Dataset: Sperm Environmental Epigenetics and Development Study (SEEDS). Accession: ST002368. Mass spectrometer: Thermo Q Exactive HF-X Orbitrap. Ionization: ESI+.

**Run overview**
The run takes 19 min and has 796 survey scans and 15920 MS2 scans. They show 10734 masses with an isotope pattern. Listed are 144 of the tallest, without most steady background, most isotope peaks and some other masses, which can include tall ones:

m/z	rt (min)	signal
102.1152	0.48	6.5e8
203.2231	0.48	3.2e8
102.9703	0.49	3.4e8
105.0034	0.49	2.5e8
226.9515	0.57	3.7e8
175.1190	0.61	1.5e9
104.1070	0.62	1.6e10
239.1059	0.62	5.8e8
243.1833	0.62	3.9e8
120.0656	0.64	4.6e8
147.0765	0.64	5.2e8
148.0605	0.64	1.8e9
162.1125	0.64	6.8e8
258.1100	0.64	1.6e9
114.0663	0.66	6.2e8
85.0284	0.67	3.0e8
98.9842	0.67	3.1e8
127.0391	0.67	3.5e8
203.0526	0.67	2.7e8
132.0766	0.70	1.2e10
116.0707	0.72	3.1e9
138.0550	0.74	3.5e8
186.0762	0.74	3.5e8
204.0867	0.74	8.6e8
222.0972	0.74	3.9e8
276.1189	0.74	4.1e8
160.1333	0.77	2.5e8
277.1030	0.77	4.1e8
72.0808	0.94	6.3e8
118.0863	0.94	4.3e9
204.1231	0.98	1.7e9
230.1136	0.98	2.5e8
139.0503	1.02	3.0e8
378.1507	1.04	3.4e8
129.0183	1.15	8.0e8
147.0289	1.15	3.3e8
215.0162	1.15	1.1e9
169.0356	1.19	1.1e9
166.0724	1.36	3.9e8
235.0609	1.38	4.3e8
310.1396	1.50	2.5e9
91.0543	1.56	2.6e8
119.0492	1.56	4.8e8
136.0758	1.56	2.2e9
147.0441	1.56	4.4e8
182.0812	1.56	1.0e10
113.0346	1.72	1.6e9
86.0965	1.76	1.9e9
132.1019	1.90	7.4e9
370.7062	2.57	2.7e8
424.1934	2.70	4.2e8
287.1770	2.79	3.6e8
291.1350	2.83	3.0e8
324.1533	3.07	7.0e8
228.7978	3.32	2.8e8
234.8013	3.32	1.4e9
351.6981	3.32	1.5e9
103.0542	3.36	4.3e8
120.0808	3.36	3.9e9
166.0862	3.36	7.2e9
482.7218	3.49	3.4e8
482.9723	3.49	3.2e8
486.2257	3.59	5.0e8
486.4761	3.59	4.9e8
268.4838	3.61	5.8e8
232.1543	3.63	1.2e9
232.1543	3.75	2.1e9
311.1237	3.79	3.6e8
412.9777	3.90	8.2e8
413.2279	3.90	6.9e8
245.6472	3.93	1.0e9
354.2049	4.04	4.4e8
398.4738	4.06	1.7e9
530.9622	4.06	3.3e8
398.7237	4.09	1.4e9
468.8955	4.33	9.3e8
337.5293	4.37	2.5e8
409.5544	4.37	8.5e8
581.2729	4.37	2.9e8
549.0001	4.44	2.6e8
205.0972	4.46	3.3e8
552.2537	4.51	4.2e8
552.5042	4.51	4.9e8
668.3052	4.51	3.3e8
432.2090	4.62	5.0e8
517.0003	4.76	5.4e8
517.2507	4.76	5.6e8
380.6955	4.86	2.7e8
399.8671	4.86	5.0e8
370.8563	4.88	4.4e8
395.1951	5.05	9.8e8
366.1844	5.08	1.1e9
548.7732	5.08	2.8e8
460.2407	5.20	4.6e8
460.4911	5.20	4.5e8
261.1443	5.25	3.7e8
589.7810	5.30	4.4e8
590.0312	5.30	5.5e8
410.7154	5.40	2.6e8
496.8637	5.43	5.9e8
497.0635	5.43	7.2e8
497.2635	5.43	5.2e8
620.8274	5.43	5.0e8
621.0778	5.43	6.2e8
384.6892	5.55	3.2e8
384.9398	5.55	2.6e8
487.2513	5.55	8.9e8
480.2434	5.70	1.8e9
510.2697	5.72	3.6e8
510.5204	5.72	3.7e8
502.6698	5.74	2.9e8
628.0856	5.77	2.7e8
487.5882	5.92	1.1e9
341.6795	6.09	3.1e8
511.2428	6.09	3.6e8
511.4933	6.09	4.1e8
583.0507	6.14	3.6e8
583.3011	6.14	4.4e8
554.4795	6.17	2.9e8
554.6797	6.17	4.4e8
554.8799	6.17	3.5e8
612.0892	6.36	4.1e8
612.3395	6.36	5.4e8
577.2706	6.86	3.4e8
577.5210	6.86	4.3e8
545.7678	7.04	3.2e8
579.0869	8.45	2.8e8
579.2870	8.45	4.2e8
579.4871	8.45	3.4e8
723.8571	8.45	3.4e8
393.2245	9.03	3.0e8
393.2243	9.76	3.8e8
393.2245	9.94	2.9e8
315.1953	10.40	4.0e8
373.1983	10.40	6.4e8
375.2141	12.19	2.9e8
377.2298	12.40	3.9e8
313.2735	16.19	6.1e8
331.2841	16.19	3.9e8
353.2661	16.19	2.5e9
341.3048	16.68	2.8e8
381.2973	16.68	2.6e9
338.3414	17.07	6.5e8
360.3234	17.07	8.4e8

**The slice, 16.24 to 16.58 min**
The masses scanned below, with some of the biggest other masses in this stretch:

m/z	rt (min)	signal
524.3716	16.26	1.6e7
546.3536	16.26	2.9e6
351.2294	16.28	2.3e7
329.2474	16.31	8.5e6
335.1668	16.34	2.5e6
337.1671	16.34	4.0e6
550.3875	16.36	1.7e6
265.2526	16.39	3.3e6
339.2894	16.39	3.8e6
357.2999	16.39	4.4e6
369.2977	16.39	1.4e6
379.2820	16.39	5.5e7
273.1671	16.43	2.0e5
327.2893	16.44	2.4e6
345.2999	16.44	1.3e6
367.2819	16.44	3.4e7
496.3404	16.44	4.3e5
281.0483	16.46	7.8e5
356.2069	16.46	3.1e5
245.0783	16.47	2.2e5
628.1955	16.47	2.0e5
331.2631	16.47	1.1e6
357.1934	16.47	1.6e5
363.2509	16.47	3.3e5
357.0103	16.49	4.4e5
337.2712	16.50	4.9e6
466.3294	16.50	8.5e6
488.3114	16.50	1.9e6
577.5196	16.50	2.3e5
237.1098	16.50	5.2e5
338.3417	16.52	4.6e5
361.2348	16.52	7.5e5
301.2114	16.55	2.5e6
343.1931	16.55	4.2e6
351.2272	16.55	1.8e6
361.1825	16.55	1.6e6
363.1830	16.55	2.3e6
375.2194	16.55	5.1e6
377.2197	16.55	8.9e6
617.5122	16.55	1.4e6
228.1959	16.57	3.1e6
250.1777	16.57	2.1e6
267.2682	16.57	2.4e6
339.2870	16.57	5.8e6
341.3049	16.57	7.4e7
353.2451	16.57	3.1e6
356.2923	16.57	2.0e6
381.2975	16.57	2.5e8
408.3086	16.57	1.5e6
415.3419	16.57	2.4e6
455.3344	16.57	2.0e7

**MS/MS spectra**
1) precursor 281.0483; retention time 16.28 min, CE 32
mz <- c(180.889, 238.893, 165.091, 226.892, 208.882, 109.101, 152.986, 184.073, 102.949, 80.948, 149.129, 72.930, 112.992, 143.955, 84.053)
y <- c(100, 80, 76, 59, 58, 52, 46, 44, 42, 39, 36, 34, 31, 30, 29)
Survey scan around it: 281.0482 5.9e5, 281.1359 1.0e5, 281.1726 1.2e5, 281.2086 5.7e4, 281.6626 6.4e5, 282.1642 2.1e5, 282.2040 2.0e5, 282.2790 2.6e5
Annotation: Reads as inorganic or metal-containing ion. Estimated probability 0.65. The spectrum may be mixed.

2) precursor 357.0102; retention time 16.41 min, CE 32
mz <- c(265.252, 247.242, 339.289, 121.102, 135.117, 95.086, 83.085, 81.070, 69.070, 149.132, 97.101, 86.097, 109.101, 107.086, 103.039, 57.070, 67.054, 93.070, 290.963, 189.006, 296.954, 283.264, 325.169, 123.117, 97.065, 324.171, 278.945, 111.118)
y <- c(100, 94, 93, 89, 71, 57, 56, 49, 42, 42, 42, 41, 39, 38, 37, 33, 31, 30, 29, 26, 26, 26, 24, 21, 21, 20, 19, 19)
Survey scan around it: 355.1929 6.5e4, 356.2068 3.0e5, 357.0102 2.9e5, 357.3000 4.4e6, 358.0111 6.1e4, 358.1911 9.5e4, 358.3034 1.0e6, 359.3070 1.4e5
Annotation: Reads as inorganic or metal-containing ion. This scan alone may not settle the call. Estimated probability 0.78. The spectrum may be mixed.

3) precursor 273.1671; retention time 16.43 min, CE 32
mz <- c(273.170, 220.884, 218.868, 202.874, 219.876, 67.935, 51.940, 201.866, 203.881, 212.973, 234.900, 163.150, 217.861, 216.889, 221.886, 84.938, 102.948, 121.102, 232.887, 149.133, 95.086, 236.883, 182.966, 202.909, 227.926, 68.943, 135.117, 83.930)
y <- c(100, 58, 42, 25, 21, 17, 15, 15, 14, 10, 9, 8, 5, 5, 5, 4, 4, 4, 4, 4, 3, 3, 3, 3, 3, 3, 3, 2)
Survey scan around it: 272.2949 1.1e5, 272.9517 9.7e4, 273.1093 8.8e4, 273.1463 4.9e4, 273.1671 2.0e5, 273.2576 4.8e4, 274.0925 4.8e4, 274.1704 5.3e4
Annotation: Reads as inorganic or metal-containing ion. Estimated probability 0.80. The spectrum may be mixed.

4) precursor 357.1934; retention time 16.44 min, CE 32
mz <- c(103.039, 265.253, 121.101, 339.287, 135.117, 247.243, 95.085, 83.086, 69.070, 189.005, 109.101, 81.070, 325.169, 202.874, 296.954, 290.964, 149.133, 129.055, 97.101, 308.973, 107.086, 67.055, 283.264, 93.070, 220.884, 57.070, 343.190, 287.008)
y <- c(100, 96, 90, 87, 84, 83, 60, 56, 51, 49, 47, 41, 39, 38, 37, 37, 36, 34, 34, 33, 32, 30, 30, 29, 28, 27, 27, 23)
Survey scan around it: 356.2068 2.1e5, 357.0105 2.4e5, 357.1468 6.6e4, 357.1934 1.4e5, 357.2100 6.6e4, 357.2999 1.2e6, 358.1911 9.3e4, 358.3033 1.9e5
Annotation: Low-mass fragments fit 135.117 C10H15+, 129.055 C6H9O3+, 121.101 C9H13+, 109.101 C8H13+, 107.086 C8H11+, 103.039 C4H7O3+, 97.101 C7H13+, 95.085 C7H11+, 93.070 C7H9+, 83.086 C6H11+, 81.070 C6H9+, 69.070 C5H9+, 67.055 C5H7+, 57.070 C4H9+. No confident formula. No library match. The spectrum may be mixed.

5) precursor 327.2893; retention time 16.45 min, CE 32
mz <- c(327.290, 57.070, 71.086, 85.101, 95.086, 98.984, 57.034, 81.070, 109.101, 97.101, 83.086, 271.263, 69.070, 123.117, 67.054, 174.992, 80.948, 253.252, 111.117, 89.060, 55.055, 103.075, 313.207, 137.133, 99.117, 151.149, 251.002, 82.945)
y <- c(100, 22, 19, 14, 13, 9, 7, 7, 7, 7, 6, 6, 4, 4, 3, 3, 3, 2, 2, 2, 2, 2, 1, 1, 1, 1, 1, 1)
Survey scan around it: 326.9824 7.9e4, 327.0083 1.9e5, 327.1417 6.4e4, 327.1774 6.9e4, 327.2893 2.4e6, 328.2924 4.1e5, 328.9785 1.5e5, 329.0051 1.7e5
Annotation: Composition C20H39O3+; not identified further. Estimated probability 1.00. Likely class: Glycerolipids.
Annotated peaks:
- 55.055 = C4H7+
- 57.034 = C3H5O+
- 57.070 = C4H9+
- 67.054 = C5H7+
- 69.070 = C5H9+
- 71.086 = C5H11+
- 81.070 = C6H9+
- 83.086 = C6H11+
- 85.101 = C6H13+
- 95.086 = C7H11+
- 97.101 = C7H13+
- 99.117 = C7H15+
- 103.075 = C5H11O2+
- 109.101 = C8H13+
- 111.117 = C8H15+
- 123.117 = C9H15+
- 137.133 = C10H17+
- 271.263 = C17H35O2+
- 327.290 = C20H39O3+ precursor

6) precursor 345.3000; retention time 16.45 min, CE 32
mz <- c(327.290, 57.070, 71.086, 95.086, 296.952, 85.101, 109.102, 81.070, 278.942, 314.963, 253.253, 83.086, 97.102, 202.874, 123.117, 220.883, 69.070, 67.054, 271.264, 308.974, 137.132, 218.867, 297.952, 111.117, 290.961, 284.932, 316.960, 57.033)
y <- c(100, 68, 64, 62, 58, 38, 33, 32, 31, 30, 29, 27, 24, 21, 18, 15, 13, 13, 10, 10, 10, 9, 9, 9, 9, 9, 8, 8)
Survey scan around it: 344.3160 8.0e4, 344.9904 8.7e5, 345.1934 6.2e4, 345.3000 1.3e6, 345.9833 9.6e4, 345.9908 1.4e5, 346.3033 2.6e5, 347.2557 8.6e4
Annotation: Likely the lipid MG 17:0 (C20H40O4, [M+H]+). Estimated probability 0.74.
Annotated peaks:
- 57.033 = C3H5O+
- 57.070 = C4H9+
- 67.054 = C5H7+
- 69.070 = C5H9+
- 71.086 = C5H11+
- 81.070 = C6H9+
- 83.086 = C6H11+
- 85.101 = C6H13+
- 95.086 = C7H11+
- 97.102 = C7H13+
- 109.102 = C8H13+
- 111.117 = C8H15+
- 123.117 = C9H15+
- 137.132 = C10H17+
- 253.253 = C17H33O+
- 271.264 = C17H35O2+
- 327.290 = C20H39O3+

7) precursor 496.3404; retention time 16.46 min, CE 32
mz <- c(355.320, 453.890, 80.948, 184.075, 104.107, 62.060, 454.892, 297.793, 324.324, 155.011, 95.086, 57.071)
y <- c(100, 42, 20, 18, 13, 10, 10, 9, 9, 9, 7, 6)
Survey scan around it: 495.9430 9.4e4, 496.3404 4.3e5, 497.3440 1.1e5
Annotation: Composition C24H51NO7P+; not identified further. Estimated probability 0.98. Likely class: Glycerophospholipids. This scan alone may not settle the call.
Annotated peaks:
- 57.071 = C4H9+
- 62.060 = C2H8NO+
- 95.086 = C7H11+
- 104.107 = C5H14NO+
- 155.011 = C3H8O5P+
- 355.320 = C22H43O3+

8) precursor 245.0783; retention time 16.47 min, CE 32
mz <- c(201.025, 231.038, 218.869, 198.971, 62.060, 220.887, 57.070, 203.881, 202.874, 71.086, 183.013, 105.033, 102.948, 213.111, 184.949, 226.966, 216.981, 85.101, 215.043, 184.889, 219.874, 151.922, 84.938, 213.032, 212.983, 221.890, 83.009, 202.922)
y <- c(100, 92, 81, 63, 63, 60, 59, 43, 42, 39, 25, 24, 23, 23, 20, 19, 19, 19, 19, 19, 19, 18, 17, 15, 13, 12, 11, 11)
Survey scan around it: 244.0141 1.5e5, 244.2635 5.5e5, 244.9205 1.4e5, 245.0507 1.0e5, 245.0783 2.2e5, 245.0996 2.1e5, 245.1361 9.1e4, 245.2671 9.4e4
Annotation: Low-mass fragments fit 85.101 C6H13+, 71.086 C5H11+, 62.060 C2H8NO+, 57.070 C4H9+. No confident formula. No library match. The spectrum may be mixed.

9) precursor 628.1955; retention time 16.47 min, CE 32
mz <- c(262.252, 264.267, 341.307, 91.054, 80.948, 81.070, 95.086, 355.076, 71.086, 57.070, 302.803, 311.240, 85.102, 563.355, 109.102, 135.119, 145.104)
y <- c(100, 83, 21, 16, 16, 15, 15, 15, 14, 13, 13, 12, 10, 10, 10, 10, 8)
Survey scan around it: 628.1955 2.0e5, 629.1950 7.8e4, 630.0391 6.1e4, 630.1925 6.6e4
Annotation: Low-mass fragments fit 109.102 C8H13+, 95.086 C7H11+, 91.054 C7H7+, 81.070 C6H9+, 71.086 C5H11+, 57.070 C4H9+. Possible markers: 91.054 (benzyl or tropylium). No confident formula. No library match.

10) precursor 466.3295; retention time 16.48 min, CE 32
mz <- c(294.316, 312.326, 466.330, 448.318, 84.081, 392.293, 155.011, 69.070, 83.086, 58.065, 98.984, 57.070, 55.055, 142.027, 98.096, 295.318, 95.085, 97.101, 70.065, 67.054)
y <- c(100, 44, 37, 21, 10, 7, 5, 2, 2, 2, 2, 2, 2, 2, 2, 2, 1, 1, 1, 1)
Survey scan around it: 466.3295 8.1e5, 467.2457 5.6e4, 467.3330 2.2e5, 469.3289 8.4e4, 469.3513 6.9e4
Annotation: Likely formula C23H48NO6P ([M+H]+, ion C23H49NO6P+). Estimated probability 0.96. Likely class: Glycerophospholipids.
Annotated peaks:
- 84.081 = C5H10N+
- 155.011 = C3H8O5P+
- 294.316 = C20H40N+
- 312.326 = C20H42NO+
- 392.293 = C20H43NO4P+
- 448.318 = C23H47NO5P+
- 466.330 = C23H49NO6P+ precursor

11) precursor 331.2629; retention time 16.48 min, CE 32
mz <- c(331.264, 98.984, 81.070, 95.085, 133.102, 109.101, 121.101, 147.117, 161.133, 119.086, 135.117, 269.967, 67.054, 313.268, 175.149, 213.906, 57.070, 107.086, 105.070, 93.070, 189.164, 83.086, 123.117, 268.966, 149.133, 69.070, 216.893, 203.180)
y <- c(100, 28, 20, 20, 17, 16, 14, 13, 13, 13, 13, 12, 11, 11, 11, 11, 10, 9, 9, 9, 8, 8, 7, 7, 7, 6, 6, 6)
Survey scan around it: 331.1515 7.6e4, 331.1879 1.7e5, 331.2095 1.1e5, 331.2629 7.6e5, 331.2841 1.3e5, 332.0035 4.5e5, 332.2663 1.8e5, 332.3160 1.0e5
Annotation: Likely formula C22H34O2 ([M+H]+, ion C22H35O2+). Estimated probability 0.73. The spectrum may be mixed.
Annotated peaks:
- 57.070 = C4H9+
- 67.054 = C5H7+
- 69.070 = C5H9+
- 81.070 = C6H9+
- 83.086 = C6H11+
- 93.070 = C7H9+
- 95.085 = C7H11+
- 105.070 = C8H9+
- 107.086 = C8H11+
- 109.101 = C8H13+
- 119.086 = C9H11+
- 121.101 = C9H13+
- 123.117 = C9H15+
- 133.102 = C10H13+
- 135.117 = C10H15+
- 147.117 = C11H15+
- 149.133 = C11H17+
- 161.133 = C12H17+
- 175.149 = C13H19+
- 189.164 = C14H21+
- 203.180 = C15H23+
- 331.264 = C22H35O2+ precursor

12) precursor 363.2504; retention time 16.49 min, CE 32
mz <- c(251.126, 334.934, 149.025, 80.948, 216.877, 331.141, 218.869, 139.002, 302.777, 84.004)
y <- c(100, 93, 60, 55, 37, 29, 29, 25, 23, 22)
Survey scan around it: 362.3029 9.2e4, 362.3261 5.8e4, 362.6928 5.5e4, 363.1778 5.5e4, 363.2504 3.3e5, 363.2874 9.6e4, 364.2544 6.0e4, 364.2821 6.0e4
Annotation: Best ion formula, uncertain: C20H36NaO4+. The call may need more than this one scan.

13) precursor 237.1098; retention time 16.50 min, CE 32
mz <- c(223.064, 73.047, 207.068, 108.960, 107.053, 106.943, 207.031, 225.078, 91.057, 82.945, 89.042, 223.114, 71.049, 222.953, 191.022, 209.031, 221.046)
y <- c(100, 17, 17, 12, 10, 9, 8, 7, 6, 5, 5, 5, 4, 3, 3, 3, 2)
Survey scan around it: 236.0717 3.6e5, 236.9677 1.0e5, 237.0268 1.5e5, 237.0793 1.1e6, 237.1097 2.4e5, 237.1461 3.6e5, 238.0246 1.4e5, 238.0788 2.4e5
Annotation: Reads as siloxane background ion. Estimated probability 0.95. The spectrum may be mixed.

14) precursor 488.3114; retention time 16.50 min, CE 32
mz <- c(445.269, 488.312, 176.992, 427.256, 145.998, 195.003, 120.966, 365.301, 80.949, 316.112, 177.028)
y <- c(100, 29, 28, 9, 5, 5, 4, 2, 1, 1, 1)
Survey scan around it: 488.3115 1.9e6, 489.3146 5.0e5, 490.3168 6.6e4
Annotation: Comes out with scan 10, and together they fit one molecule, C23H48NO6P, as [M+H]+ there and [M+Na]+ here. Likely the lipid LPE O-18:1 (C23H48NO6P, [M+Na]+). Estimated probability 0.72.
Annotated peaks:
- 145.998 = C2H6NNaO3P+
- 176.992 = C3H7NaO5P+
- 195.003 = C3H9NaO6P+
- 445.269 = C21H43NaO6P+
- 488.312 = C23H48NNaO6P+ precursor

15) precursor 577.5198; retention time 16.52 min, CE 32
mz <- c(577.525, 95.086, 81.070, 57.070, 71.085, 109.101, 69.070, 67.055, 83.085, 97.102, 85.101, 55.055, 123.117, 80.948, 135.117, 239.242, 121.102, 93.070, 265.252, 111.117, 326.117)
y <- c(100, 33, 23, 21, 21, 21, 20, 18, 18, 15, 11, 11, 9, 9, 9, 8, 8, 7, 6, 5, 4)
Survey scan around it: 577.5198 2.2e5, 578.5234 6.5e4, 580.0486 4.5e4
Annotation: C37H70O5, seen as [M+H-H2O]+: DG 34:1. Belongs to diacylglycerol.
Annotated peaks:
- 55.055 = C4H7+
- 57.070 = C4H9+
- 67.055 = C5H7+
- 69.070 = C5H9+
- 71.085 = C5H11+
- 81.070 = C6H9+
- 83.085 = C6H11+
- 85.101 = C6H13+
- 93.070 = C7H9+
- 95.086 = C7H11+
- 97.102 = C7H13+
- 109.101 = C8H13+
- 111.117 = C8H15+
- 121.102 = C9H13+
- 123.117 = C9H15+
- 135.117 = C10H15+
- 265.252 = C18H33O+
- 577.525 = C37H69O4+ precursor

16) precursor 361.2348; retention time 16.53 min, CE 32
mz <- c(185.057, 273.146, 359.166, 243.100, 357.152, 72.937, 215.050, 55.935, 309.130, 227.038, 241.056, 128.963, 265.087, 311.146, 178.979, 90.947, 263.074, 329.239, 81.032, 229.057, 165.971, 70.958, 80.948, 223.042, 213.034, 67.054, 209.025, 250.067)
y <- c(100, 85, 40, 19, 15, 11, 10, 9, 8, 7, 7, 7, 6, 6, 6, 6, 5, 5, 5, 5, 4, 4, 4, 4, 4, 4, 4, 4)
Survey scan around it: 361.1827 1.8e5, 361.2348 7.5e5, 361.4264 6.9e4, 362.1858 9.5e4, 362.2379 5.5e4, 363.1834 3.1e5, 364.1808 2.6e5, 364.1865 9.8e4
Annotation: Best ion formula, uncertain: C20H34NaO4+. This scan alone may not settle the call. Estimated probability 0.83.
Annotated peaks:
- 81.032 = C3H6NaO+
- 273.146 = C15H22NaO3+
Ranked candidates for C20H34O4 [M+Na]+:
- aphidicolin, CC1(CO)C(O)CCC2(C)C1CCC1CC3CC12CCC3(O)CO (0.11)
- other (0.89)

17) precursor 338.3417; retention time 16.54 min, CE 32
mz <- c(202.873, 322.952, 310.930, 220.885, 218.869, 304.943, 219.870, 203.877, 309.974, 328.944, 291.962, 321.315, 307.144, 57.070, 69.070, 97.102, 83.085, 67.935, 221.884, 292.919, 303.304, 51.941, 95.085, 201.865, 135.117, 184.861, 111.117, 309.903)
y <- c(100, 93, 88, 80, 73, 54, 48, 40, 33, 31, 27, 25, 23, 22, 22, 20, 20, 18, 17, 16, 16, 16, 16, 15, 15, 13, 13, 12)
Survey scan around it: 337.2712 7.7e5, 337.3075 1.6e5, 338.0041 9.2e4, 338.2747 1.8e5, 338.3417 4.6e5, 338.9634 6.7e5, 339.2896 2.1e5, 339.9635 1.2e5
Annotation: Best ion formula, uncertain: C22H44NO+. Much of the strong signal is not assigned to this ion. The spectrum may be mixed.

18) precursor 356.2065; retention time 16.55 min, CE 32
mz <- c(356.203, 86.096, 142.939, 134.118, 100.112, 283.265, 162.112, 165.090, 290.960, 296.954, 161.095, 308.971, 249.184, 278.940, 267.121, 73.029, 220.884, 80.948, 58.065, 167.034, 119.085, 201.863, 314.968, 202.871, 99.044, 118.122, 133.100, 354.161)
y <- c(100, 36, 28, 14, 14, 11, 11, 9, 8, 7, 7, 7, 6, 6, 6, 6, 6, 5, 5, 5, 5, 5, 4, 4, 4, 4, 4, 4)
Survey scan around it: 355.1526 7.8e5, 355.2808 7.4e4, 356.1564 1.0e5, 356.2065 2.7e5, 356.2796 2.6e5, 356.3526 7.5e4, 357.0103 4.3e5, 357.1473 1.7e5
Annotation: Low-mass fragments fit 162.112 C7H16NO3+, 134.118 C6H16NO2+, 100.112 C6H14N+, 99.044 C5H7O2+, 86.096 C5H12N+, 73.029 C3H5O2+, 58.065 C3H8N+. Possible markers: 86.096 (leucine or isoleucine immonium). No confident formula. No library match. The spectrum may be mixed.

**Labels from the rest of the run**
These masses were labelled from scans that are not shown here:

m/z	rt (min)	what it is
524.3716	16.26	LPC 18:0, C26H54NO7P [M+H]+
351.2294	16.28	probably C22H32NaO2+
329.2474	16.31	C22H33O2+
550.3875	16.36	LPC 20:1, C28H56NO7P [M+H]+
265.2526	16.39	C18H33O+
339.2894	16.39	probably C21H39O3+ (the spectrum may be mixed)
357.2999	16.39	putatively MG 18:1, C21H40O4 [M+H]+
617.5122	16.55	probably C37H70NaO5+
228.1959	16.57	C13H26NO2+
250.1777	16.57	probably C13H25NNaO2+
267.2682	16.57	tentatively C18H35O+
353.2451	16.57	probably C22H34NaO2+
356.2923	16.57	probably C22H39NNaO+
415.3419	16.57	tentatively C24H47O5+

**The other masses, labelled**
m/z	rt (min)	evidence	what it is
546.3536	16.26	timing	probably [M+Na]+ of the molecule that gives 524.3716 (LPC 18:0)
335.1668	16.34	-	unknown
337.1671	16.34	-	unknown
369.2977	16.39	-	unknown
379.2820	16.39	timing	probably [M+Na]+ of the molecule that gives 357.2999 (putatively MG 18:1)
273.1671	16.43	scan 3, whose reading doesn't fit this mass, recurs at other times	unknown (perhaps background, or a peak's tail)
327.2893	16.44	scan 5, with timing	probably [M+H-H2O]+ of the molecule that gives 345.2999 (likely MG 17:0)
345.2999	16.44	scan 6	likely MG 17:0, C20H40O4 [M+H]+
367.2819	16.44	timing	probably [M+Na]+ of the molecule that gives 345.2999 (likely MG 17:0)
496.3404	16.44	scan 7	probably C24H51NO7P+
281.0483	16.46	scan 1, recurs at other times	probably an inorganic or metal-containing ion (perhaps background, or a peak's tail)
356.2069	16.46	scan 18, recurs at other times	unknown (perhaps background, or a peak's tail)
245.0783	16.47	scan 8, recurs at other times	unknown (perhaps background, or a peak's tail)
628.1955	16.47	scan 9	unknown
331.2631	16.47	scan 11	probably C22H34O2 [M+H]+ (the spectrum may be mixed)
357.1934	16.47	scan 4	unknown
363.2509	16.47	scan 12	tentatively C20H36NaO4+
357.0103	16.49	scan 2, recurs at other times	probably an inorganic or metal-containing ion (perhaps background, or a peak's tail)
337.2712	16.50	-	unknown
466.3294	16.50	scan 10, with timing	probably [M+H]+ of the molecule that gives 488.3114 (likely LPE O-18:1)
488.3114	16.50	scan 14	likely LPE O-18:1, C23H48NO6P [M+Na]+
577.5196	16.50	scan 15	putatively DG 34:1, C37H70O5 [M+H-H2O]+
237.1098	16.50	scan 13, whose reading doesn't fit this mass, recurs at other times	unknown (perhaps background, or a peak's tail)
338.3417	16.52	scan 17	tentatively C22H44NO+ (the spectrum may be mixed)
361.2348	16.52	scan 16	tentatively C20H34NaO4+
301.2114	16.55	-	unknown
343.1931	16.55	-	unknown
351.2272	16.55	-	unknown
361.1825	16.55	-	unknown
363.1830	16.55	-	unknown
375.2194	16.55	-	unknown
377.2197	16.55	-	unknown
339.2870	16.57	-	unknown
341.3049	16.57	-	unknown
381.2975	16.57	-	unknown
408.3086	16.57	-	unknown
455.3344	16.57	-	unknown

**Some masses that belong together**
- At 16.26 min, 2 masses probably come from one molecule, LPC 18:0 (C26H54NO7P): 524.3716 [M+H]+ and 546.3536 [M+Na]+.
- At 16.39 min, 2 masses probably come from one molecule, putatively MG 18:1 (C21H40O4): 357.2999 [M+H]+ and 379.2820 [M+Na]+.
- At 16.44 min, 3 masses probably come from one molecule, likely MG 17:0 (C20H40O4): 345.2999 [M+H]+, 367.2819 [M+Na]+ and 327.2893 [M+H-H2O]+.
- At 16.50 min, 2 masses probably come from one molecule, likely LPE O-18:1 (C23H48NO6P): 488.3114 [M+Na]+ and 466.3294 [M+H]+.